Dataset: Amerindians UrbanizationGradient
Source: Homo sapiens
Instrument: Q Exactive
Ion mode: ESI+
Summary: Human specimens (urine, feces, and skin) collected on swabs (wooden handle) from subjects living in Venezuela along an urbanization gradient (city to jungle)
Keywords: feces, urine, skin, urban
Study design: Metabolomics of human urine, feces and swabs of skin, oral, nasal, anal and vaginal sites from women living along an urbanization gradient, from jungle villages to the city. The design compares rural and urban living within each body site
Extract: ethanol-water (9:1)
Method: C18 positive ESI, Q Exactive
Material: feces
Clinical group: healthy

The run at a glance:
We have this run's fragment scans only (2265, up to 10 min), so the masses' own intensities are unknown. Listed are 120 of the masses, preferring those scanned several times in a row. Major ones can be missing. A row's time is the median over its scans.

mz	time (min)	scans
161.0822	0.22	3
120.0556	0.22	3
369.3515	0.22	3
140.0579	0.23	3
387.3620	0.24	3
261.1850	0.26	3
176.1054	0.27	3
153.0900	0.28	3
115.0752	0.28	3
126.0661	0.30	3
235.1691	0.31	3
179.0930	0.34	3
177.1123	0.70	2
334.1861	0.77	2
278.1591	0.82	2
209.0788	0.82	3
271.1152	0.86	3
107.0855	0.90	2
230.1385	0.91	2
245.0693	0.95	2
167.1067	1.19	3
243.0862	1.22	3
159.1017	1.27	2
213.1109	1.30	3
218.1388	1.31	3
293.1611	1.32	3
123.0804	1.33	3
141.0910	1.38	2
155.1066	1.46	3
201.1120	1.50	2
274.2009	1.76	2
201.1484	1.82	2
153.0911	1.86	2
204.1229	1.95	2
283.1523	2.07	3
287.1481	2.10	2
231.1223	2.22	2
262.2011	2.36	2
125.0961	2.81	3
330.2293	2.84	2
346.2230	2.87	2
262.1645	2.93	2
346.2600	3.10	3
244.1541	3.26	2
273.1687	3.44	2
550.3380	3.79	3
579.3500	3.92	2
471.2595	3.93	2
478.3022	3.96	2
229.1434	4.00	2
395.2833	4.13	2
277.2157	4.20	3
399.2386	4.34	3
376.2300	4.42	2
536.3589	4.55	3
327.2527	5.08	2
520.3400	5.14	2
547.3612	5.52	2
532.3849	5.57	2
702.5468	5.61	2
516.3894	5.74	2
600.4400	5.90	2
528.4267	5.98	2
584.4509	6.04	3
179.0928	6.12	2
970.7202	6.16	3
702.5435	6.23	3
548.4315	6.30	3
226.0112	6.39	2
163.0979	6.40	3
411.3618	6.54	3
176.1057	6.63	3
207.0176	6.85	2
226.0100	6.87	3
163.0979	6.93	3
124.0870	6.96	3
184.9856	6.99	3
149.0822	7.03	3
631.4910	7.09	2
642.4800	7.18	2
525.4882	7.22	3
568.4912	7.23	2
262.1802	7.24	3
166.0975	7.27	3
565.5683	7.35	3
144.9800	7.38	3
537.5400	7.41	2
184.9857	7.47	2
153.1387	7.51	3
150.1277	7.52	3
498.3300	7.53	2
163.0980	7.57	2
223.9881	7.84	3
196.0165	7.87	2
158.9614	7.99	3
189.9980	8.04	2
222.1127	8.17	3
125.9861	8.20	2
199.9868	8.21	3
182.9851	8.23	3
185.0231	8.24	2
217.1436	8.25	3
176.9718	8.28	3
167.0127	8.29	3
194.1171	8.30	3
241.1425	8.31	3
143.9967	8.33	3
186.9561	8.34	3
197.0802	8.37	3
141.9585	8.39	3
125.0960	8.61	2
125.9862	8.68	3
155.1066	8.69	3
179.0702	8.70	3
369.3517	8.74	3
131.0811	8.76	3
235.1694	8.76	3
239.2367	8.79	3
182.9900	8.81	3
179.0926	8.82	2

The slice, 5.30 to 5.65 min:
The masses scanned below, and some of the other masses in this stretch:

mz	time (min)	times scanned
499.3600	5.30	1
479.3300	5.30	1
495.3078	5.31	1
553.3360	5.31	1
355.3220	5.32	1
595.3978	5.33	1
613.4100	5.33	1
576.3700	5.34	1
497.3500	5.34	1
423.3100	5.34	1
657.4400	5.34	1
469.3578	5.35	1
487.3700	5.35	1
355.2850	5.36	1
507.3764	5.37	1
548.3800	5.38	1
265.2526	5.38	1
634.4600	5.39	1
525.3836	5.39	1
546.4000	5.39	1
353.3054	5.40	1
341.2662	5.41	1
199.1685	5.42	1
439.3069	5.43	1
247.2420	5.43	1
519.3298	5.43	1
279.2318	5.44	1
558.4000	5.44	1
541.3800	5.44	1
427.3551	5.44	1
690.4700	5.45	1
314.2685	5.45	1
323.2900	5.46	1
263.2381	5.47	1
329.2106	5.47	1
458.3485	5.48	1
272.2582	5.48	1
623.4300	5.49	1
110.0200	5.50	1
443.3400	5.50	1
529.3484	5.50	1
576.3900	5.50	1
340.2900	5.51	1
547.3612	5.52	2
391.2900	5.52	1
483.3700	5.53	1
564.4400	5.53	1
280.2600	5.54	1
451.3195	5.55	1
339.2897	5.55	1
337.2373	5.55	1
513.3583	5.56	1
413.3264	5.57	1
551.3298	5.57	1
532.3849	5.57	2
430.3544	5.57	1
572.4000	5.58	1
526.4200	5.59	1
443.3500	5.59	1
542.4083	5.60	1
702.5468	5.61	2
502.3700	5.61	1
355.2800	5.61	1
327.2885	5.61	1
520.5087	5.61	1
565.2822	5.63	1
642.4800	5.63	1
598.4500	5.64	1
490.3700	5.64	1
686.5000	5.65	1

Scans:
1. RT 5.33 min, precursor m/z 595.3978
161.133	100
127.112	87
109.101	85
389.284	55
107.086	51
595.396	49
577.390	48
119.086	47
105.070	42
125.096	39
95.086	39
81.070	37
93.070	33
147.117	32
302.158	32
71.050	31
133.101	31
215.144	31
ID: Best ion formula, uncertain: C37H55O6+.
Peak formulas, by exact mass: 595.396 = C37H55O6+ (precursor); 577.390 = C37H53O5+; 389.284 = C28H37O+; 215.144 = C15H19O+; 161.133 = C12H17+; 147.117 = C11H15+; 127.112 = C8H15O+; 119.086 = C9H11+; 109.101 = C8H13+; 107.086 = C8H11+; 105.070 = C8H9+; 95.086 = C7H11+; 93.070 = C7H9+; 81.070 = C6H9+; 71.050 = C4H7O+

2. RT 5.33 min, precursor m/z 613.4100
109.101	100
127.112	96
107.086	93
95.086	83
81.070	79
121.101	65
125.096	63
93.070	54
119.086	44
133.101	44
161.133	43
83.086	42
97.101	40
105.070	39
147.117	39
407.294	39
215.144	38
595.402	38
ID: Best ion formula, uncertain: C37H57O7+. This ion alone may not settle the call.
Peak formulas, by exact mass: 595.402 = C37H55O6+; 407.294 = C28H39O2+; 215.144 = C15H19O+; 161.133 = C12H17+; 147.117 = C11H15+; 127.112 = C8H15O+; 119.086 = C9H11+; 109.101 = C8H13+; 107.086 = C8H11+; 105.070 = C8H9+; 97.101 = C7H13+; 95.086 = C7H11+; 93.070 = C7H9+; 83.086 = C6H11+; 81.070 = C6H9+

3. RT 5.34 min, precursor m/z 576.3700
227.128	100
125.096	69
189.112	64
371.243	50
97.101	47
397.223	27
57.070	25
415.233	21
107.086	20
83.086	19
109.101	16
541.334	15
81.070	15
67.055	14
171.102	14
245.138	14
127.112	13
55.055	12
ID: Best ion formula, uncertain: C29H54NO10+.
Peak formulas, by exact mass: 415.233 = C21H35O8+; 371.243 = C20H35O6+; 245.138 = C12H21O5+; 227.128 = C12H19O4+; 189.112 = C9H17O4+; 171.102 = C9H15O3+; 127.112 = C8H15O+; 109.101 = C8H13+; 107.086 = C8H11+; 97.101 = C7H13+; 83.086 = C6H11+; 81.070 = C6H9+; 67.055 = C5H7+; 57.070 = C4H9+; 55.055 = C4H7+

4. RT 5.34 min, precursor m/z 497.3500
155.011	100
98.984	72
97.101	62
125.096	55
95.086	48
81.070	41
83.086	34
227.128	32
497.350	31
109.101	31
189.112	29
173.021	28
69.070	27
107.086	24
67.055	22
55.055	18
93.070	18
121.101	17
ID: Fragments with one fitting formula: 109.101 C8H13+, 107.086 C8H11+, 97.101 C7H13+, 95.086 C7H11+, 93.070 C7H9+, 83.086 C6H11+, 81.070 C6H9+, 69.070 C5H9+, 67.055 C5H7+, 55.055 C4H7+. Formula: undetermined. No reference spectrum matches.

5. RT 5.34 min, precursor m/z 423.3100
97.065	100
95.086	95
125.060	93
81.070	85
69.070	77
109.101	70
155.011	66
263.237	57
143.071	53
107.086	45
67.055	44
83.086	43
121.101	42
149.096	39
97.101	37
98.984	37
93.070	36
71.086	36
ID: Likely formula C25H42O5 ([M+H]+, ion C25H43O5+).
Peak formulas, by exact mass: 263.237 = C18H31O+; 149.096 = C10H13O+; 143.071 = C7H11O3+; 125.060 = C7H9O2+; 109.101 = C8H13+; 107.086 = C8H11+; 97.101 = C7H13+; 97.065 = C6H9O+; 95.086 = C7H11+; 93.070 = C7H9+; 83.086 = C6H11+; 81.070 = C6H9+; 71.086 = C5H11+; 69.070 = C5H9+; 67.055 = C5H7+

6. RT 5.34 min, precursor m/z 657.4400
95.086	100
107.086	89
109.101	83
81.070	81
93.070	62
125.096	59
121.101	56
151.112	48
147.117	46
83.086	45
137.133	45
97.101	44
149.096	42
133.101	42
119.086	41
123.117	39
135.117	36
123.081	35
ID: Fragments with one fitting formula: 151.112 C10H15O+, 149.096 C10H13O+, 147.117 C11H15+, 137.133 C10H17+, 135.117 C10H15+, 123.117 C9H15+, 119.086 C9H11+, 109.101 C8H13+, 107.086 C8H11+, 97.101 C7H13+, 95.086 C7H11+, 93.070 C7H9+, 83.086 C6H11+, 81.070 C6H9+. Candidate ion formulas, none certain: C32H65O13+ 0.30. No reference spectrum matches.

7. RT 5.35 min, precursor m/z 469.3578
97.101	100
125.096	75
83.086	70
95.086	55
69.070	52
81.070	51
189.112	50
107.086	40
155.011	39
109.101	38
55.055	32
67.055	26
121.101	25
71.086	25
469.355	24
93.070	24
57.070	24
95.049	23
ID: Fragments with one fitting formula: 109.101 C8H13+, 107.086 C8H11+, 97.101 C7H13+, 95.086 C7H11+, 95.049 C6H7O+, 93.070 C7H9+, 83.086 C6H11+, 81.070 C6H9+, 71.086 C5H11+, 69.070 C5H9+, 67.055 C5H7+, 57.070 C4H9+, 55.055 C4H7+. Formula: undetermined. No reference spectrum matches.

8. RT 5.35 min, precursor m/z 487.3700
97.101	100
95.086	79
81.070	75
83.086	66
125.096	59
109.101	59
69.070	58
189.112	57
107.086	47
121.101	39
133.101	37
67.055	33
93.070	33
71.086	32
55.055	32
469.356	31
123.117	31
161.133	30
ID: Fragments with one fitting formula: 161.133 C12H17+, 123.117 C9H15+, 109.101 C8H13+, 107.086 C8H11+, 97.101 C7H13+, 95.086 C7H11+, 93.070 C7H9+, 83.086 C6H11+, 81.070 C6H9+, 71.086 C5H11+, 69.070 C5H9+, 67.055 C5H7+, 55.055 C4H7+. Candidate ion formulas, none certain: C33H47N2O+ 0.33; C32H52ClO+ 0.11. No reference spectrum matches.

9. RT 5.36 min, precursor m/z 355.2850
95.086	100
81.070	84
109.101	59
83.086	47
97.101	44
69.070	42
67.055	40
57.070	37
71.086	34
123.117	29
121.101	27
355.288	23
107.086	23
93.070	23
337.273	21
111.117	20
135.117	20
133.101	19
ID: Likely formula C21H38O4 ([M+H]+, ion C21H39O4+).
Peak formulas, by exact mass: 355.288 = C21H39O4+ (precursor); 337.273 = C21H37O3+; 135.117 = C10H15+; 123.117 = C9H15+; 111.117 = C8H15+; 109.101 = C8H13+; 107.086 = C8H11+; 97.101 = C7H13+; 95.086 = C7H11+; 93.070 = C7H9+; 83.086 = C6H11+; 81.070 = C6H9+; 71.086 = C5H11+; 69.070 = C5H9+; 67.055 = C5H7+; 57.070 = C4H9+

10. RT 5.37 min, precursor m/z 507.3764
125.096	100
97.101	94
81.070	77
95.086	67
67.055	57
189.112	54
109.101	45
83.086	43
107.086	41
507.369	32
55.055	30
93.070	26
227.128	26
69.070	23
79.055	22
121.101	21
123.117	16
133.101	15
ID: Fragments with one fitting formula: 123.117 C9H15+, 109.101 C8H13+, 107.086 C8H11+, 97.101 C7H13+, 95.086 C7H11+, 93.070 C7H9+, 83.086 C6H11+, 81.070 C6H9+, 79.055 C6H7+, 69.070 C5H9+, 67.055 C5H7+, 55.055 C4H7+. Formula: undetermined. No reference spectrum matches.

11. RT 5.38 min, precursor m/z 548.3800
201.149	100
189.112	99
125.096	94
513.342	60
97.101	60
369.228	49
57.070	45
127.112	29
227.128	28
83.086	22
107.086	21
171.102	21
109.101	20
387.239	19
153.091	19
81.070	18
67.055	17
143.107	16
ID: Best ion formula, uncertain: C28H54NO9+.
Peak formulas, by exact mass: 513.342 = C28H49O8+; 387.239 = C20H35O7+; 227.128 = C12H19O4+; 201.149 = C11H21O3+; 189.112 = C9H17O4+; 171.102 = C9H15O3+; 153.091 = C9H13O2+; 143.107 = C8H15O2+; 127.112 = C8H15O+; 109.101 = C8H13+; 107.086 = C8H11+; 97.101 = C7H13+; 83.086 = C6H11+; 81.070 = C6H9+; 67.055 = C5H7+; 57.070 = C4H9+

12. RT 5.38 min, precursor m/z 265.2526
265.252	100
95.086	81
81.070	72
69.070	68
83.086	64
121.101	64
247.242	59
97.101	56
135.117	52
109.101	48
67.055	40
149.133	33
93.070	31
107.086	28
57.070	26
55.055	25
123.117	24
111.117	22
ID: Ion formula C18H33O+; adduct and structure open. Class: Fatty Acyls.
Peak formulas, by exact mass: 265.252 = C18H33O+ (precursor); 247.242 = C18H31+; 149.133 = C11H17+; 135.117 = C10H15+; 123.117 = C9H15+; 111.117 = C8H15+; 109.101 = C8H13+; 107.086 = C8H11+; 97.101 = C7H13+; 95.086 = C7H11+; 93.070 = C7H9+; 83.086 = C6H11+; 81.070 = C6H9+; 69.070 = C5H9+; 67.055 = C5H7+; 57.070 = C4H9+; 55.055 = C4H7+

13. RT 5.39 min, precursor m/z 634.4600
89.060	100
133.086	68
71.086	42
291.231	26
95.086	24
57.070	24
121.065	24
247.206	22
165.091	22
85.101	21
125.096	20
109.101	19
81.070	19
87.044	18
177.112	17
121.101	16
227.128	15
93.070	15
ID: Fragments with one fitting formula: 121.065 C8H9O+, 109.101 C8H13+, 95.086 C7H11+, 93.070 C7H9+, 89.060 C4H9O2+, 87.044 C4H7O2+, 85.101 C6H13+, 81.070 C6H9+, 71.086 C5H11+, 57.070 C4H9+. Formula: undetermined. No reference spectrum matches.

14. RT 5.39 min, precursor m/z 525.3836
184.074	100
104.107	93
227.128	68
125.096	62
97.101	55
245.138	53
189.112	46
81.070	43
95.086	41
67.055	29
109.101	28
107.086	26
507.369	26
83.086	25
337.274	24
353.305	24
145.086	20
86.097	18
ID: Fragments with one fitting formula: 145.086 C7H13O3+, 109.101 C8H13+, 107.086 C8H11+, 104.107 C5H14NO+, 97.101 C7H13+, 95.086 C7H11+, 86.097 C5H12N+, 83.086 C6H11+, 81.070 C6H9+, 67.055 C5H7+. Formula: undetermined. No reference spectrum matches.

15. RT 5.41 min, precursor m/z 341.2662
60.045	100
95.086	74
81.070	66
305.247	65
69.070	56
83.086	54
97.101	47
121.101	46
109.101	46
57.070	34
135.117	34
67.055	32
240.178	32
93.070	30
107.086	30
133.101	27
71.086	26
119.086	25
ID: Fragments with one fitting formula: 135.117 C10H15+, 119.086 C9H11+, 109.101 C8H13+, 107.086 C8H11+, 97.101 C7H13+, 95.086 C7H11+, 93.070 C7H9+, 83.086 C6H11+, 81.070 C6H9+, 71.086 C5H11+, 69.070 C5H9+, 67.055 C5H7+, 60.045 C2H6NO+, 57.070 C4H9+. Formula: undetermined. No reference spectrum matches.

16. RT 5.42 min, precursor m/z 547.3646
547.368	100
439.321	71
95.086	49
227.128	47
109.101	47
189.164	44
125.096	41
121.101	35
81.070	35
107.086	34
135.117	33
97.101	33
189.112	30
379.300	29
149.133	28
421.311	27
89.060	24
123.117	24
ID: Fragments with one fitting formula: 149.133 C11H17+, 135.117 C10H15+, 123.117 C9H15+, 109.101 C8H13+, 107.086 C8H11+, 97.101 C7H13+, 95.086 C7H11+, 89.060 C4H9O2+, 81.070 C6H9+. Candidate ion formulas, none certain: C32H51O7+ 0.43. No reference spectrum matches.

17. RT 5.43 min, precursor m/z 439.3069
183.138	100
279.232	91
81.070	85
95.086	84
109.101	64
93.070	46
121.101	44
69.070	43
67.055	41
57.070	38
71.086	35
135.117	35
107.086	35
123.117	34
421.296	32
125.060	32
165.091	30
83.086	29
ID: Mass differences fit H2O to 421.296. Candidate ion formulas, none certain: C25H43O6+ 0.81; C26H39N4O2+ 0.15. If C25H43O6+: peaks explained: 421.296 C25H41O5+, 279.232 C18H31O2+, 183.138 C11H19O2+, 165.091 C10H13O2+, 135.117 C10H15+, 125.060 C7H9O2+, 123.117 C9H15+, 109.101 C8H13+, 107.086 C8H11+, 95.086 C7H11+, 93.070 C7H9+, 83.086 C6H11+, 81.070 C6H9+, 71.086 C5H11+, 69.070 C5H9+, 67.055 C5H7+, 57.070 C4H9+. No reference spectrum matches.

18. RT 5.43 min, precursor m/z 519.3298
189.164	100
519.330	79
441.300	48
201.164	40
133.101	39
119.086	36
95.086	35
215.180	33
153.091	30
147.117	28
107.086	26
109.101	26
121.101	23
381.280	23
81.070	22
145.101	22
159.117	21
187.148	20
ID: Fragments with one fitting formula: 159.117 C12H15+, 147.117 C11H15+, 145.101 C11H13+, 119.086 C9H11+, 109.101 C8H13+, 107.086 C8H11+, 95.086 C7H11+, 81.070 C6H9+. Candidate ion formulas, none certain: C30H47O7+ 0.27. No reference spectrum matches.

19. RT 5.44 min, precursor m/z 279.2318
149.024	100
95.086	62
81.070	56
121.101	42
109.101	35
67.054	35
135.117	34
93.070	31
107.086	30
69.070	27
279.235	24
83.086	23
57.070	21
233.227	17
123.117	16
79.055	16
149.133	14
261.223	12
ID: Ion formula C18H31O2+; adduct and structure open. Class: Fatty Acyls. Possibly formed in the source.
Peak formulas, by exact mass: 279.235 = C18H31O2+ (precursor); 261.223 = C18H29O+; 233.227 = C17H29+; 149.133 = C11H17+; 135.117 = C10H15+; 123.117 = C9H15+; 109.101 = C8H13+; 107.086 = C8H11+; 95.086 = C7H11+; 93.070 = C7H9+; 83.086 = C6H11+; 81.070 = C6H9+; 79.055 = C6H7+; 69.070 = C5H9+; 67.054 = C5H7+; 57.070 = C4H9+

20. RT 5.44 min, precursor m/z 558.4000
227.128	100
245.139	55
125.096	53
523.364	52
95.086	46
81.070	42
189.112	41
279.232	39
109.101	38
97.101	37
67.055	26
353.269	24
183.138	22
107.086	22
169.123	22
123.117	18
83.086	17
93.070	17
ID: Best ion formula, uncertain: C30H56NO8+.
Peak formulas, by exact mass: 523.364 = C30H51O7+; 353.269 = C21H37O4+; 279.232 = C18H31O2+; 245.139 = C12H21O5+; 227.128 = C12H19O4+; 189.112 = C9H17O4+; 183.138 = C11H19O2+; 169.123 = C10H17O2+; 123.117 = C9H15+; 109.101 = C8H13+; 107.086 = C8H11+; 97.101 = C7H13+; 95.086 = C7H11+; 93.070 = C7H9+; 83.086 = C6H11+; 81.070 = C6H9+; 67.055 = C5H7+

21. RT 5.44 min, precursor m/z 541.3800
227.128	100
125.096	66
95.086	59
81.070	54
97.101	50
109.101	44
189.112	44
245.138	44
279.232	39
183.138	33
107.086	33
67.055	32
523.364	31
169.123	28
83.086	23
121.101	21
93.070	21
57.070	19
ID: Fragments with one fitting formula: 169.123 C10H17O2+, 109.101 C8H13+, 107.086 C8H11+, 97.101 C7H13+, 95.086 C7H11+, 93.070 C7H9+, 83.086 C6H11+, 81.070 C6H9+, 67.055 C5H7+, 57.070 C4H9+. Formula: undetermined. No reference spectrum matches.

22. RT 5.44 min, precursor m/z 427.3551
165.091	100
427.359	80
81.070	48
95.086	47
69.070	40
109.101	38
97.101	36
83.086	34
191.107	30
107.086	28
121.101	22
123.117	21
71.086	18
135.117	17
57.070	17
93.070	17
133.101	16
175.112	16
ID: Likely formula C29H46O2 ([M+H]+, ion C29H47O2+).
Candidates for C29H46O2 [M+H]+, with the chance of each: CC(C)=CCCC(C)=CCCC(C)CCCC1(C)CCc2c(C)c(O)c(C)c(C)c2O1: 0.44; not listed: 0.56
Peak formulas, by exact mass: 427.359 = C29H47O2+ (precursor); 191.107 = C12H15O2+; 175.112 = C12H15O+; 165.091 = C10H13O2+; 135.117 = C10H15+; 123.117 = C9H15+; 109.101 = C8H13+; 107.086 = C8H11+; 97.101 = C7H13+; 95.086 = C7H11+; 93.070 = C7H9+; 83.086 = C6H11+; 81.070 = C6H9+; 71.086 = C5H11+; 69.070 = C5H9+; 57.070 = C4H9+

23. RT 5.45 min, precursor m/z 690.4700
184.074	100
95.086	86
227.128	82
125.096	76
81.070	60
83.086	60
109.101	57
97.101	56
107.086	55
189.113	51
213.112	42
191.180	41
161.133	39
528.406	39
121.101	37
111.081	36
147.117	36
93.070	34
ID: Candidate ion formulas, none certain: C36H69NO9P+ 0.70. If right, neutral C36H68NO9P, [M+H]+. If C36H69NO9P+: fragment formulas: 227.128 C12H19O4+, 213.112 C11H17O4+, 191.180 C14H23+, 189.113 C9H17O4+, 184.074 C5H15NO4P+, 161.133 C12H17+, 147.117 C11H15+, 111.081 C7H11O+, 109.101 C8H13+, 107.086 C8H11+, 97.101 C7H13+, 95.086 C7H11+, 93.070 C7H9+, 83.086 C6H11+, 81.070 C6H9+. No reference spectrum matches.

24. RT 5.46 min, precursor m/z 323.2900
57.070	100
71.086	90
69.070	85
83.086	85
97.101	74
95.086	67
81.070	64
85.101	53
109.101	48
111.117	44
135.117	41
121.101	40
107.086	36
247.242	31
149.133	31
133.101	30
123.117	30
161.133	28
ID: Fragments with one fitting formula: 123.117 C9H15+, 111.117 C8H15+, 109.101 C8H13+, 107.086 C8H11+, 97.101 C7H13+, 95.086 C7H11+, 85.101 C6H13+, 83.086 C6H11+, 81.070 C6H9+, 71.086 C5H11+, 69.070 C5H9+, 57.070 C4H9+. Formula: undetermined. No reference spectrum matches.

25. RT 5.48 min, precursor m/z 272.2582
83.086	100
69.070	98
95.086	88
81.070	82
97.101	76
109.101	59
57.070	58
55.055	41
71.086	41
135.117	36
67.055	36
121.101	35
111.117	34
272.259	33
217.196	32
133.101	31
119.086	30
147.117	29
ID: Likely formula C16H30O2 ([M+NH4]+, ion C16H34NO2+).
Peak formulas, by exact mass: 272.259 = C16H34NO2+ (precursor); 147.117 = C11H15+; 135.117 = C10H15+; 119.086 = C9H11+; 111.117 = C8H15+; 109.101 = C8H13+; 97.101 = C7H13+; 95.086 = C7H11+; 83.086 = C6H11+; 81.070 = C6H9+; 71.086 = C5H11+; 69.070 = C5H9+; 67.055 = C5H7+; 57.070 = C4H9+; 55.055 = C4H7+

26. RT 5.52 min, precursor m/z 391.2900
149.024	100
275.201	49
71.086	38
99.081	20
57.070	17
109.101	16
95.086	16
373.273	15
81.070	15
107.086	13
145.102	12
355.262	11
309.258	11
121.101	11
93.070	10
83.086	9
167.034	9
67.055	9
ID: Fragments with one fitting formula: 145.102 C11H13+, 109.101 C8H13+, 107.086 C8H11+, 99.081 C6H11O+, 95.086 C7H11+, 93.070 C7H9+, 83.086 C6H11+, 81.070 C6H9+, 71.086 C5H11+, 67.055 C5H7+, 57.070 C4H9+. Formula: undetermined. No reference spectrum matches.

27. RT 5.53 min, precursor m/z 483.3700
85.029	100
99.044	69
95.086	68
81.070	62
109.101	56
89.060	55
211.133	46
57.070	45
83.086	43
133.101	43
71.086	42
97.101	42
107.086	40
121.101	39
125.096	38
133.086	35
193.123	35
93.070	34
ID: Fragments with one fitting formula: 109.101 C8H13+, 107.086 C8H11+, 99.044 C5H7O2+, 97.101 C7H13+, 95.086 C7H11+, 93.070 C7H9+, 89.060 C4H9O2+, 85.029 C4H5O2+, 83.086 C6H11+, 81.070 C6H9+, 71.086 C5H11+, 57.070 C4H9+. Candidate ion formulas, none certain: C28H51O6+ 0.42. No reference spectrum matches.

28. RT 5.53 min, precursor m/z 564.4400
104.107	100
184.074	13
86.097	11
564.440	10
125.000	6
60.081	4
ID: Likely formula C30H62NO6P ([M+H]+, ion C30H63NO6P+). Class: Glycerophospholipids.
Peak formulas, by exact mass: 564.440 = C30H63NO6P+ (precursor); 184.074 = C5H15NO4P+; 125.000 = C2H6O4P+; 104.107 = C5H14NO+; 86.097 = C5H12N+

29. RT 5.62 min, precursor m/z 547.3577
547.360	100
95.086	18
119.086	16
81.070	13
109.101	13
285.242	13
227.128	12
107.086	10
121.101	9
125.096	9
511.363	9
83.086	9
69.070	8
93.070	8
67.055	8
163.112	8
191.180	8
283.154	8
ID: Fragments with one fitting formula: 163.112 C11H15O+, 119.086 C9H11+, 109.101 C8H13+, 107.086 C8H11+, 95.086 C7H11+, 93.070 C7H9+, 83.086 C6H11+, 81.070 C6H9+, 69.070 C5H9+, 67.055 C5H7+. Candidate ion formulas, none certain: C27H51N2O9+ 0.22. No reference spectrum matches.

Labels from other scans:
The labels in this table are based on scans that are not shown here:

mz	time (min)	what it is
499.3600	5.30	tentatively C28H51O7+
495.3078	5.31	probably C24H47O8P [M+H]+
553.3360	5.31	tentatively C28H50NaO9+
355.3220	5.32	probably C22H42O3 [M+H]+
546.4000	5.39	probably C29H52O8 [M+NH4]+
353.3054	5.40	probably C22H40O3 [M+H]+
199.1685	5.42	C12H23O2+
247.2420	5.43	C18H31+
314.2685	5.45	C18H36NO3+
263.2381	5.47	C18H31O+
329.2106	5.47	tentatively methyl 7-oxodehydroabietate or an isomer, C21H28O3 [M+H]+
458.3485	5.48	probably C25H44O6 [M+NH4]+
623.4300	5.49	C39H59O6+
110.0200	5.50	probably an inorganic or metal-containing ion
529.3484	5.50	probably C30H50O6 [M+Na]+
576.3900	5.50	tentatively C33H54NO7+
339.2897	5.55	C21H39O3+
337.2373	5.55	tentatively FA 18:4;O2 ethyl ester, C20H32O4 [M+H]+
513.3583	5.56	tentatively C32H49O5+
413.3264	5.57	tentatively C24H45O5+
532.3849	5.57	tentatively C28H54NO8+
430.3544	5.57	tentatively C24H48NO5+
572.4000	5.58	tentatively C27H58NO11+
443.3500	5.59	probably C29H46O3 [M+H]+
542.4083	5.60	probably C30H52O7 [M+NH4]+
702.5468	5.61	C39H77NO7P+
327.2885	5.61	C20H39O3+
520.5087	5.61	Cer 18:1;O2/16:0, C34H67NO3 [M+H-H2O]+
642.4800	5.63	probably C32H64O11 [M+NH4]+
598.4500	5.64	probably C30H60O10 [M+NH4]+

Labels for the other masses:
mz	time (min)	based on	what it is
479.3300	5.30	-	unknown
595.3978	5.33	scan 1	tentatively C37H55O6+
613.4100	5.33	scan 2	tentatively C37H57O7+
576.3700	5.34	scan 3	tentatively C29H54NO10+
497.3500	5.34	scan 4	unknown
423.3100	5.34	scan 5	probably C25H42O5 [M+H]+
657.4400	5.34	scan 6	unknown
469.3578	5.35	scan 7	unknown
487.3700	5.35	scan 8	unknown
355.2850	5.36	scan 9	probably C21H38O4 [M+H]+
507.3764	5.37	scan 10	unknown
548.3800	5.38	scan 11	tentatively C28H54NO9+
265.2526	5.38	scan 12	C18H33O+
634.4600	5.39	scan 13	unknown
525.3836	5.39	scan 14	unknown
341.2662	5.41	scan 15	unknown
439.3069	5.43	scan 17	unknown
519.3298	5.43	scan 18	unknown
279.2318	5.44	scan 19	C18H31O2+
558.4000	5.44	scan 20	tentatively C30H56NO8+
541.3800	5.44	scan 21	unknown
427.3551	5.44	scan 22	probably C29H46O2 [M+H]+
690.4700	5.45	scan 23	unknown
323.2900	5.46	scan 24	unknown
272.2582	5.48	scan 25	probably C16H30O2 [M+NH4]+
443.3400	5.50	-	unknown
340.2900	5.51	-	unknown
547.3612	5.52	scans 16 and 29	unknown
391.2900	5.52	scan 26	unknown
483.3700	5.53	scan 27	unknown
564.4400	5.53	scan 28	probably C30H62NO6P [M+H]+
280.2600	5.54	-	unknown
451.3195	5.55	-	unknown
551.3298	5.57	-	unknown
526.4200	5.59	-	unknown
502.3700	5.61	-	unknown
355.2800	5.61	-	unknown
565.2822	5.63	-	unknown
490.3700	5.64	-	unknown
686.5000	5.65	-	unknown